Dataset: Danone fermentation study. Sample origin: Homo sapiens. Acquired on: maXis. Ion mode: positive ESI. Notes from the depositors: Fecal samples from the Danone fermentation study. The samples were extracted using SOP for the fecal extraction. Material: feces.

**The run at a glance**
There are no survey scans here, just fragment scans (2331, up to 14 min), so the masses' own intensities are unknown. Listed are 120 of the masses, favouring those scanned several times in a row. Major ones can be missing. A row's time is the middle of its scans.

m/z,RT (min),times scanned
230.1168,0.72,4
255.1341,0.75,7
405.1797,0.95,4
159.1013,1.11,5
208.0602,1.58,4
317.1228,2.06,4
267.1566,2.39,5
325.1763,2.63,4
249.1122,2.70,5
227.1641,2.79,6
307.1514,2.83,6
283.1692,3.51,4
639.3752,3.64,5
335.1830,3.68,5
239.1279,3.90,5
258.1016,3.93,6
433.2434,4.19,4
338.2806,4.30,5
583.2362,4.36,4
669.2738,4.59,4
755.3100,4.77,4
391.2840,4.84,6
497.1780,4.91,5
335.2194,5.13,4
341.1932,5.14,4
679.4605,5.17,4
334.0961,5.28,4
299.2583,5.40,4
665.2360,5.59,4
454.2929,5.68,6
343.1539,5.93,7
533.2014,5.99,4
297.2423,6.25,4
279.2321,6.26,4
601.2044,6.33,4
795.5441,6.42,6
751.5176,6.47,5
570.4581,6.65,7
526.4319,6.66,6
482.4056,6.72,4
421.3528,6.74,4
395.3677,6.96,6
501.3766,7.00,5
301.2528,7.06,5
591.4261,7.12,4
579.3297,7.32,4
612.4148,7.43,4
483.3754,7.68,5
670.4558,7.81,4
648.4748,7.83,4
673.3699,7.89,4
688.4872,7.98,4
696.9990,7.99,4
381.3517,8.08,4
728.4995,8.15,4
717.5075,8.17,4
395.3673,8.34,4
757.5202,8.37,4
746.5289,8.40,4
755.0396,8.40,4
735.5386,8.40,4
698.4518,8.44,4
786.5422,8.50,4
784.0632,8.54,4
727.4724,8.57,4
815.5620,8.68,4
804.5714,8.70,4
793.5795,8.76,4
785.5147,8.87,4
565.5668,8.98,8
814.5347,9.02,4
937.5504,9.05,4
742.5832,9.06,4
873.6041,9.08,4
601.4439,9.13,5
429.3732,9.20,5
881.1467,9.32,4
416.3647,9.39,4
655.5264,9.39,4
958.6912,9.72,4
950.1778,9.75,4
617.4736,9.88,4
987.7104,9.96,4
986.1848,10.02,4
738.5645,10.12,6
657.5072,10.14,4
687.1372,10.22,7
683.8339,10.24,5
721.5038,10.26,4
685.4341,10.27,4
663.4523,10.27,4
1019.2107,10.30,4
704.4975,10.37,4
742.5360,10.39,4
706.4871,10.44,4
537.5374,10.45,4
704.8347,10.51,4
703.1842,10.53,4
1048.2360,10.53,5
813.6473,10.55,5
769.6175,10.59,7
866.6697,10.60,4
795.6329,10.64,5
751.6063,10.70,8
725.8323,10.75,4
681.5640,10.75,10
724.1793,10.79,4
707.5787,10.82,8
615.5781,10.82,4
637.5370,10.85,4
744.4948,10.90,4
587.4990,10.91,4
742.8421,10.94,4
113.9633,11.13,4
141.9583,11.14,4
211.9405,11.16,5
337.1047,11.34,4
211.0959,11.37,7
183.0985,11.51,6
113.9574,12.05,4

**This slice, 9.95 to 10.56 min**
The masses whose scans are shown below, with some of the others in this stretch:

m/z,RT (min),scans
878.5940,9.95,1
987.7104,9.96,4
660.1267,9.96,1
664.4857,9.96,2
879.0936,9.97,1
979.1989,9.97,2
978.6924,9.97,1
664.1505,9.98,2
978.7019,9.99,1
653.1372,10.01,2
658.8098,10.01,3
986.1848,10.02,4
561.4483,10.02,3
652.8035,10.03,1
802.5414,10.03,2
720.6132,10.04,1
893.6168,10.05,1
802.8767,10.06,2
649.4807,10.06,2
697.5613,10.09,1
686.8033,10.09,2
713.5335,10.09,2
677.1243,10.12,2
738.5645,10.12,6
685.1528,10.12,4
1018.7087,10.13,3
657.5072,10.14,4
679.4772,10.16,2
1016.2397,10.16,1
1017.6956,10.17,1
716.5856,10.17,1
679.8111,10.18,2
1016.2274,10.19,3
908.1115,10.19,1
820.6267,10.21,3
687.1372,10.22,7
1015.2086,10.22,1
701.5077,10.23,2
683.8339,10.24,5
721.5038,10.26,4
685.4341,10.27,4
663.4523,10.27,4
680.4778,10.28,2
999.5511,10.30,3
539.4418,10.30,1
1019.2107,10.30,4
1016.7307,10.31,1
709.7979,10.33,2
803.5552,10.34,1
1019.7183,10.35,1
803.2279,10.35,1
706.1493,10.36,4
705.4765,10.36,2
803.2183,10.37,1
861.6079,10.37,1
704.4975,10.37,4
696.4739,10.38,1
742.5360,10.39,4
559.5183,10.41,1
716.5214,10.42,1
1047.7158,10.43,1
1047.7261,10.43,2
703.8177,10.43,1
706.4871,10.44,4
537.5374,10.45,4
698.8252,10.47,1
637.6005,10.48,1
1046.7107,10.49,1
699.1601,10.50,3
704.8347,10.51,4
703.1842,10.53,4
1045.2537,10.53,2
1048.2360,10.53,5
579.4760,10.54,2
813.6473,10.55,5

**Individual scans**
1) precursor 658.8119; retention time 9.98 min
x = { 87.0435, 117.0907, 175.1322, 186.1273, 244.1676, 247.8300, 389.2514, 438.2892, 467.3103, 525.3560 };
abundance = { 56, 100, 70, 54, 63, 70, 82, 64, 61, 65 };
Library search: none. No formula scored well. Small ions: 117.0907 C6H13O2+, 87.0435 C4H7O2+.

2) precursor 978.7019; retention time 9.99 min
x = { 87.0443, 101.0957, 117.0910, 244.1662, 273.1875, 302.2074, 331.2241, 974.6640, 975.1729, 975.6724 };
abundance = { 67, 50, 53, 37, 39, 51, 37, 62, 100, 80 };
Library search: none. No formula scored well. Small ions: 117.0910 C6H13O2+, 101.0957 C6H13O+, 87.0443 C4H7O2+.

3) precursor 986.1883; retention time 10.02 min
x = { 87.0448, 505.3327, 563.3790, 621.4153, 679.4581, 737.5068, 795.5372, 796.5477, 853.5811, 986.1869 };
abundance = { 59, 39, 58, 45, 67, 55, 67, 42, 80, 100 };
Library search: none. No formula scored well.

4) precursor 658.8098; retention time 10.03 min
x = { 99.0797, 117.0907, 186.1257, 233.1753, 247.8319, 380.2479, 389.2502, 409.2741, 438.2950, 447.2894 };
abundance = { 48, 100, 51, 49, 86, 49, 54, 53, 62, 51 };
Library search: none. No formula scored well. Small ions: 117.0907 C6H13O2+.

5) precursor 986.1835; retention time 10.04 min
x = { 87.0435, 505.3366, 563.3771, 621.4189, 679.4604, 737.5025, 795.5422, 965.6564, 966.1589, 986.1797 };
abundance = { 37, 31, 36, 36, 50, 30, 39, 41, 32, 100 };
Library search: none. No formula scored well. Small ions: 87.0435 C4H7O2+.

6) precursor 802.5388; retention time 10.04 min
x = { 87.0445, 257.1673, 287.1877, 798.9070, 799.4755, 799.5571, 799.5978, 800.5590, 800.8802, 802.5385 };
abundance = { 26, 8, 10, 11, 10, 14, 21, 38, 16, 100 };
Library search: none. No formula scored well. Small ions: 87.0445 C4H7O2+.

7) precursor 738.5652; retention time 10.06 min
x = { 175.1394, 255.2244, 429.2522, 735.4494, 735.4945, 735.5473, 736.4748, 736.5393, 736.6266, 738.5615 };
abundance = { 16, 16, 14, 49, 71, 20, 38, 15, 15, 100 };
Tentative composition C44H77NNaO6+. Another ion of the same compound would help confirm this.

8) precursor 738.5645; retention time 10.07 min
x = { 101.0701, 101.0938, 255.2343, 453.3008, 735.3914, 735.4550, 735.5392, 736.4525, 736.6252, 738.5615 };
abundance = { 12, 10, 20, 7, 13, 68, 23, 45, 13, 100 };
Tentative composition C44H77NNaO6+. Another ion of the same compound would help confirm this.

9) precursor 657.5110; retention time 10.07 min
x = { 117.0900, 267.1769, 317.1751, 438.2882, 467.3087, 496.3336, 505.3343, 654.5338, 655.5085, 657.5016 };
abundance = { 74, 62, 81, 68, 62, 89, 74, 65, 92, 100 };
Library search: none. No formula scored well.

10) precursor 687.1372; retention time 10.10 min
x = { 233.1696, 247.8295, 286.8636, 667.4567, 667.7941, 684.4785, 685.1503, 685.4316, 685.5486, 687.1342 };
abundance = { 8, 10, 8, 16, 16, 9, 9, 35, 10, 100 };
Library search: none. No formula scored well.

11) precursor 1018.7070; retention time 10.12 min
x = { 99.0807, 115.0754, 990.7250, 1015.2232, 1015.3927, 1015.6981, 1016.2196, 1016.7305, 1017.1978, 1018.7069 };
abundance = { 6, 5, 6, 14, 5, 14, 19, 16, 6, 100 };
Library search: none. No formula scored well. Small ions: 115.0754 C6H11O2+, 99.0807 C6H11O+.

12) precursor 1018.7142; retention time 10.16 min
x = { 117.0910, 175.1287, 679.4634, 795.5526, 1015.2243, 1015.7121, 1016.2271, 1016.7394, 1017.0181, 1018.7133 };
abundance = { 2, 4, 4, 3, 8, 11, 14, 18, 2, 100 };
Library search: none. No formula scored well. Small ions: 117.0910 C6H13O2+.

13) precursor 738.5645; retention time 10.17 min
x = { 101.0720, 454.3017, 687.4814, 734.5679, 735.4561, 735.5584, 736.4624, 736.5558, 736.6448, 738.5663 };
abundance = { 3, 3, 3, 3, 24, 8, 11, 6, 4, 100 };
The ion is C44H77NNaO6+. Another ion of the same compound would help confirm this.

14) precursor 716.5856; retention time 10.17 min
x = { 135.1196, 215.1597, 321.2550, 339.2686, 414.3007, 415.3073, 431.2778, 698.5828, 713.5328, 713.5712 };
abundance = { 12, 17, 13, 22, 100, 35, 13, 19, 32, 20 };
Likely formula C44H77NO6 ([M+H]+, ion C44H78NO6+). A better scan would help confirm this. Estimated probability 0.72.
Candidates for C44H77NO6 [M+H]+, with the chance of each: CCCCCCCCCCCCCCCCCC(=O)OC1CCC2(C)C(CCC3C2CC(O)C2(C)C(C(C)CCC(=O)NCC(=O)O)CCC32)C1: 0.17; not listed: 0.83
Assigned peaks: 431.2778 = C26H39O5+; 415.3073 = C26H41NO3+•; 414.3007 = C26H40NO3+; 339.2686 = C24H35O+

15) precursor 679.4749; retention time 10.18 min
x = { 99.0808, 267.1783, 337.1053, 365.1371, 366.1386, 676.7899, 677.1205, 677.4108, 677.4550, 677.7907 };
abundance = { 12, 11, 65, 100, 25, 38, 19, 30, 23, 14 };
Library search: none. No formula scored well. Small ions: 99.0808 C6H11O+.

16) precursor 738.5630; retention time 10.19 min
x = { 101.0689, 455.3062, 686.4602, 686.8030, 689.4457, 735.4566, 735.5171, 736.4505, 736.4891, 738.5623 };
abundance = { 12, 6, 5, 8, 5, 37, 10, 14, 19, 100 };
The ion is C44H77NNaO6+. Another ion of the same compound would help confirm this.

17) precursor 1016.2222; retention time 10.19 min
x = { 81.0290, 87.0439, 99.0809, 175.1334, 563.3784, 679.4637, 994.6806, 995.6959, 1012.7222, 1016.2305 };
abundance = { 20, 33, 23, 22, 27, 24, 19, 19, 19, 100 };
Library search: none. No formula scored well. Small ions: 99.0809 C6H11O+, 87.0439 C4H7O2+.

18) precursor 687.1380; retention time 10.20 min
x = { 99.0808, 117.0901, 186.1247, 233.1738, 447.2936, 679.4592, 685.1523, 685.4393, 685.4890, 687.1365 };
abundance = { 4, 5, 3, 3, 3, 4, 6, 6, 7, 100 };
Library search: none. No formula scored well. Small ions: 99.0808 C6H11O+.

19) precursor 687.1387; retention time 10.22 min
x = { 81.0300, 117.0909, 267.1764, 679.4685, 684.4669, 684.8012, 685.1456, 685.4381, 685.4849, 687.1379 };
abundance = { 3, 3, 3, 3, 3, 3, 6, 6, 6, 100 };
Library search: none. No formula scored well. Small ions: 117.0909 C6H13O2+.

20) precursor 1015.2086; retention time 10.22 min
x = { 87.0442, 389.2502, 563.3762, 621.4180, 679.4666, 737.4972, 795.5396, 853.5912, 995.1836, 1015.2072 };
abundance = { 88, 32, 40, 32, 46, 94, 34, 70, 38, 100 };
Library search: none. No formula scored well. Small ions: 87.0442 C4H7O2+.

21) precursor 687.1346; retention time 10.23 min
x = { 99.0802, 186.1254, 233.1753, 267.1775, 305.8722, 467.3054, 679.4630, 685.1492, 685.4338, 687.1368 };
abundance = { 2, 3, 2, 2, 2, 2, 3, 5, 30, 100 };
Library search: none. No formula scored well. Small ions: 99.0802 C6H11O+.

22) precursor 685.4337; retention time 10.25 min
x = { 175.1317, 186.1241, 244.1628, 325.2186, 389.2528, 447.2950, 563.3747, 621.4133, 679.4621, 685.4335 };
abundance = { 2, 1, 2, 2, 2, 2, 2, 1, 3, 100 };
Tentative composition C42H63NaO4P+. Another ion of the same compound would help confirm this.

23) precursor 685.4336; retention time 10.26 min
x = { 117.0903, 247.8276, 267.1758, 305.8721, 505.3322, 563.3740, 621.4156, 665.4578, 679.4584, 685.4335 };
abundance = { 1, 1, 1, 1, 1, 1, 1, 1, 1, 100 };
Tentative composition C42H63NaO4P+. Another ion of the same compound would help confirm this.

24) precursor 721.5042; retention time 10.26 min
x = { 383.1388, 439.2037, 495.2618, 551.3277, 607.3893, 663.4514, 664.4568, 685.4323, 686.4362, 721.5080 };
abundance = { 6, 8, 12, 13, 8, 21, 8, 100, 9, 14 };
Tentative composition C44H70N2O4P+. Another ion of the same compound would help confirm this. Some main peaks are unassigned, so the spectrum may be mixed.

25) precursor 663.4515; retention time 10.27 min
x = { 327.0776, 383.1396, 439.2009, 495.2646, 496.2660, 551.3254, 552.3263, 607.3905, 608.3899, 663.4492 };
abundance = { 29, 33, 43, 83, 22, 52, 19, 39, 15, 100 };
Tris(2,4-di-tert-butylphenyl)phosphate, C42H63O4P, [M+H]+, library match (level 2). SMILES CC(C)(C)c1ccc(OP(=O)(Oc2ccc(C(C)(C)C)cc2C(C)(C)C)Oc2ccc(C(C)(C)C)cc2C(C)(C)C)c(C(C)(C)C)c1 No standard was run, so an isomer is possible. Compound class: Organic phosphoric acids and derivatives.
Assigned peaks: 663.4492 = C42H64O4P+ (precursor); 607.3905 = C38H56O4P+ (C4H8 lost); 551.3254 = C34H48O4P+; 495.2646 = C30H40O4P+; 439.2009 = C26H32O4P+; 383.1396 = C22H24O4P+; 327.0776 = C18H16O4P+

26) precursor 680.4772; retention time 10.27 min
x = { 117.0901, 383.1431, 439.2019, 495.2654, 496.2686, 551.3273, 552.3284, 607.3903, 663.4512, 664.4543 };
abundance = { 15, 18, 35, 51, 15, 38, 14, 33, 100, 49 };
Comes out with scan 25, and together they fit one molecule, C42H63O4P, as [M+H]+ there and [M+NH4]+ here. [M+NH4]+ of C42H63O4P, probably Tris(2,4-di-tert-butylphenyl)phosphate, CC(C)(C)c1ccc(OP(=O)(Oc2ccc(C(C)(C)C)cc2C(C)(C)C)Oc2ccc(C(C)(C)C)cc2C(C)(C)C)c(C(C)(C)C)c1. Estimated probability 0.78. Class: Organic phosphoric acids and derivatives.
Candidates for C42H63O4P [M+NH4]+, with the chance of each: Tris(2,4-di-tert-butylphenyl)phosphate, CC(C)(C)c1ccc(OP(=O)(Oc2ccc(C(C)(C)C)cc2C(C)(C)C)Oc2ccc(C(C)(C)C)cc2C(C)(C)C)c(C(C)(C)C)c1: 0.78; not listed: 0.22
Assigned peaks: 663.4512 = C42H64O4P+ (NH3 lost); 607.3903 = C38H56O4P+ (C4H11N lost); 551.3273 = C34H48O4P+; 495.2654 = C30H40O4P+; 439.2019 = C26H32O4P+

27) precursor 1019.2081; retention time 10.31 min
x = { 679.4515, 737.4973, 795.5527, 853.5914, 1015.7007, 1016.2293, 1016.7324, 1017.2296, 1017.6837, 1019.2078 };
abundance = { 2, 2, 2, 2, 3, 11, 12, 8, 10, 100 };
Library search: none. No formula scored well.

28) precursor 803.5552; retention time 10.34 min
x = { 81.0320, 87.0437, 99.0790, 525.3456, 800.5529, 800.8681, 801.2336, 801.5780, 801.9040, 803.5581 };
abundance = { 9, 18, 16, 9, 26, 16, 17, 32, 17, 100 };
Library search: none. No formula scored well. Small ions: 87.0437 C4H7O2+.

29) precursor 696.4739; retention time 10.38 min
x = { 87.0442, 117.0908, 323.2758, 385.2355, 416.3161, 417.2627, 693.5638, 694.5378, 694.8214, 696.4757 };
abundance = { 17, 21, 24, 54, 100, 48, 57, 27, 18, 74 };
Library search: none. No formula scored well. Small ions: 117.0908 C6H13O2+, 87.0442 C4H7O2+.

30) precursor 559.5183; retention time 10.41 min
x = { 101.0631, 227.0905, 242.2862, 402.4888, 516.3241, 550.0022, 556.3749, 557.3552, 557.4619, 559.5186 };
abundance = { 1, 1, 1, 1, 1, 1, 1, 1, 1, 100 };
The ion is C34H68N2NaO2+. Another ion of the same compound would help confirm this.

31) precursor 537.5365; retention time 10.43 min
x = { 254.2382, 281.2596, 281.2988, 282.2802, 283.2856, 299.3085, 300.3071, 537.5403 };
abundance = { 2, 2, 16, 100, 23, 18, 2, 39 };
The ion is C34H69N2O2+. A better scan would help confirm this.

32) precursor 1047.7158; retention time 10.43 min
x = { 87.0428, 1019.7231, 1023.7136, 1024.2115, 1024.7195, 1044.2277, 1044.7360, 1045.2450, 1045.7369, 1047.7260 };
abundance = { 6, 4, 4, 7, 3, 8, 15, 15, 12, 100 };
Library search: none. No formula scored well. Neutral losses: CO to 1019.7231.

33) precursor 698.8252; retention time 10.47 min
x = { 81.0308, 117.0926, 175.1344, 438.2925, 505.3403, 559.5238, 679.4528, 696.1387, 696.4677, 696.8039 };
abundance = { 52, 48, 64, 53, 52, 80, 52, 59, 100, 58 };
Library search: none. No formula scored well.

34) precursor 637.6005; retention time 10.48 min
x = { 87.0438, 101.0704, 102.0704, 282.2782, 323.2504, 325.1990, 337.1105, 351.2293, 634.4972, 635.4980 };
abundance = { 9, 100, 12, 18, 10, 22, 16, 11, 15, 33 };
Likely inorganic or metal-containing ion. A better scan would help confirm this. Estimated probability 0.78.

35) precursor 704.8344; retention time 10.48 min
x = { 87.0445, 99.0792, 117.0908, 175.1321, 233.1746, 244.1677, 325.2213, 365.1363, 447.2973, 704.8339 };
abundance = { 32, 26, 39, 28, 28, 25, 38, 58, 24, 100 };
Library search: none. No formula scored well. Small ions: 117.0908 C6H13O2+, 87.0445 C4H7O2+.

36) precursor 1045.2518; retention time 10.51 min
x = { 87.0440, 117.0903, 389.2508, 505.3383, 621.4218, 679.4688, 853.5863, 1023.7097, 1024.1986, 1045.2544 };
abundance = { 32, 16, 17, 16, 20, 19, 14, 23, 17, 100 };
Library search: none. No formula scored well. Small ions: 87.0440 C4H7O2+.

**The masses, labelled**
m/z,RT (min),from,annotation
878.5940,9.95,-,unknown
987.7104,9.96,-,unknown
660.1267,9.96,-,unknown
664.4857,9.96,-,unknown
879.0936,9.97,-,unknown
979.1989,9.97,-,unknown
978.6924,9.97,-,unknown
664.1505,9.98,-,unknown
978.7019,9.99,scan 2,unknown
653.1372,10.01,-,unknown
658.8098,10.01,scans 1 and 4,unknown
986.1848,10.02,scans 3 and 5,unknown
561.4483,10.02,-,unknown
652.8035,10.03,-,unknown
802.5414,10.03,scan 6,unknown
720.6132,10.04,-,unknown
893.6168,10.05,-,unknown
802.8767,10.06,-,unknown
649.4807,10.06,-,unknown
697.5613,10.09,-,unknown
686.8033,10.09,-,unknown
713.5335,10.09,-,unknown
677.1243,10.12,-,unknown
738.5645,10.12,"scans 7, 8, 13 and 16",tentatively C44H77NNaO6+
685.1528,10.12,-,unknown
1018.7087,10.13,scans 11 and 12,unknown
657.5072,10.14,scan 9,unknown
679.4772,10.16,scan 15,unknown
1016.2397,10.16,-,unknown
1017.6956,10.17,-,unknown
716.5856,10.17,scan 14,probably C44H77NO6 [M+H]+
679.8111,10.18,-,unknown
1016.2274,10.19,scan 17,unknown
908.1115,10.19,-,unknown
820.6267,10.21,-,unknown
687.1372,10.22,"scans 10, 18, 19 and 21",unknown
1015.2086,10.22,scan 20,unknown
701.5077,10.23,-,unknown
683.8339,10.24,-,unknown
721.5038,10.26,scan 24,tentatively C44H70N2O4P+ (the spectrum may be mixed)
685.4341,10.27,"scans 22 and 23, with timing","probably [M+Na]+ of the molecule that gives 663.4523 (putatively Tris(2,4-di-tert-butylphenyl)phosphate), usually a lab contaminant"
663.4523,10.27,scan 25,"putatively Tris(2,4-di-tert-butylphenyl)phosphate, C42H63O4P [M+H]+, usually a lab contaminant"
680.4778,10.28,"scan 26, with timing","probably [M+NH4]+ of the molecule that gives 663.4523 (putatively Tris(2,4-di-tert-butylphenyl)phosphate), usually a lab contaminant"
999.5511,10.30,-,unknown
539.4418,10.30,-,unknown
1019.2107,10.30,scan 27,unknown
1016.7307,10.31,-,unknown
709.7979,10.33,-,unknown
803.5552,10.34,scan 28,unknown
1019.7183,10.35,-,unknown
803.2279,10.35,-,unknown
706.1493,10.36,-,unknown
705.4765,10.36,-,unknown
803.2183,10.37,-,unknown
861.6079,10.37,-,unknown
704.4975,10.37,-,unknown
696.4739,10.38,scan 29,unknown
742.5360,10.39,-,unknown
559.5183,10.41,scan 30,probably C34H68N2NaO2+
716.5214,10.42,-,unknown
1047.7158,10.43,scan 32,unknown
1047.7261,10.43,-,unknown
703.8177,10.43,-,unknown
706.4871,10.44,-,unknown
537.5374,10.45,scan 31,probably C34H69N2O2+
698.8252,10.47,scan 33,unknown
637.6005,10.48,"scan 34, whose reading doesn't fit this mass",unknown
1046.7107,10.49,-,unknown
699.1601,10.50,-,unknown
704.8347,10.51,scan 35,unknown
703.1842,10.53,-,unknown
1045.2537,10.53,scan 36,unknown
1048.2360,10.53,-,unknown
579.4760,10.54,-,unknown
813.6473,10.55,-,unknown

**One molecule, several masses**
- At 10.27 min, 3 masses probably come from one molecule, putatively Tris(2,4-di-tert-butylphenyl)phosphate (C42H63O4P), usually a lab contaminant: 663.4523 [M+H]+, 685.4341 [M+Na]+ and 680.4778 [M+NH4]+.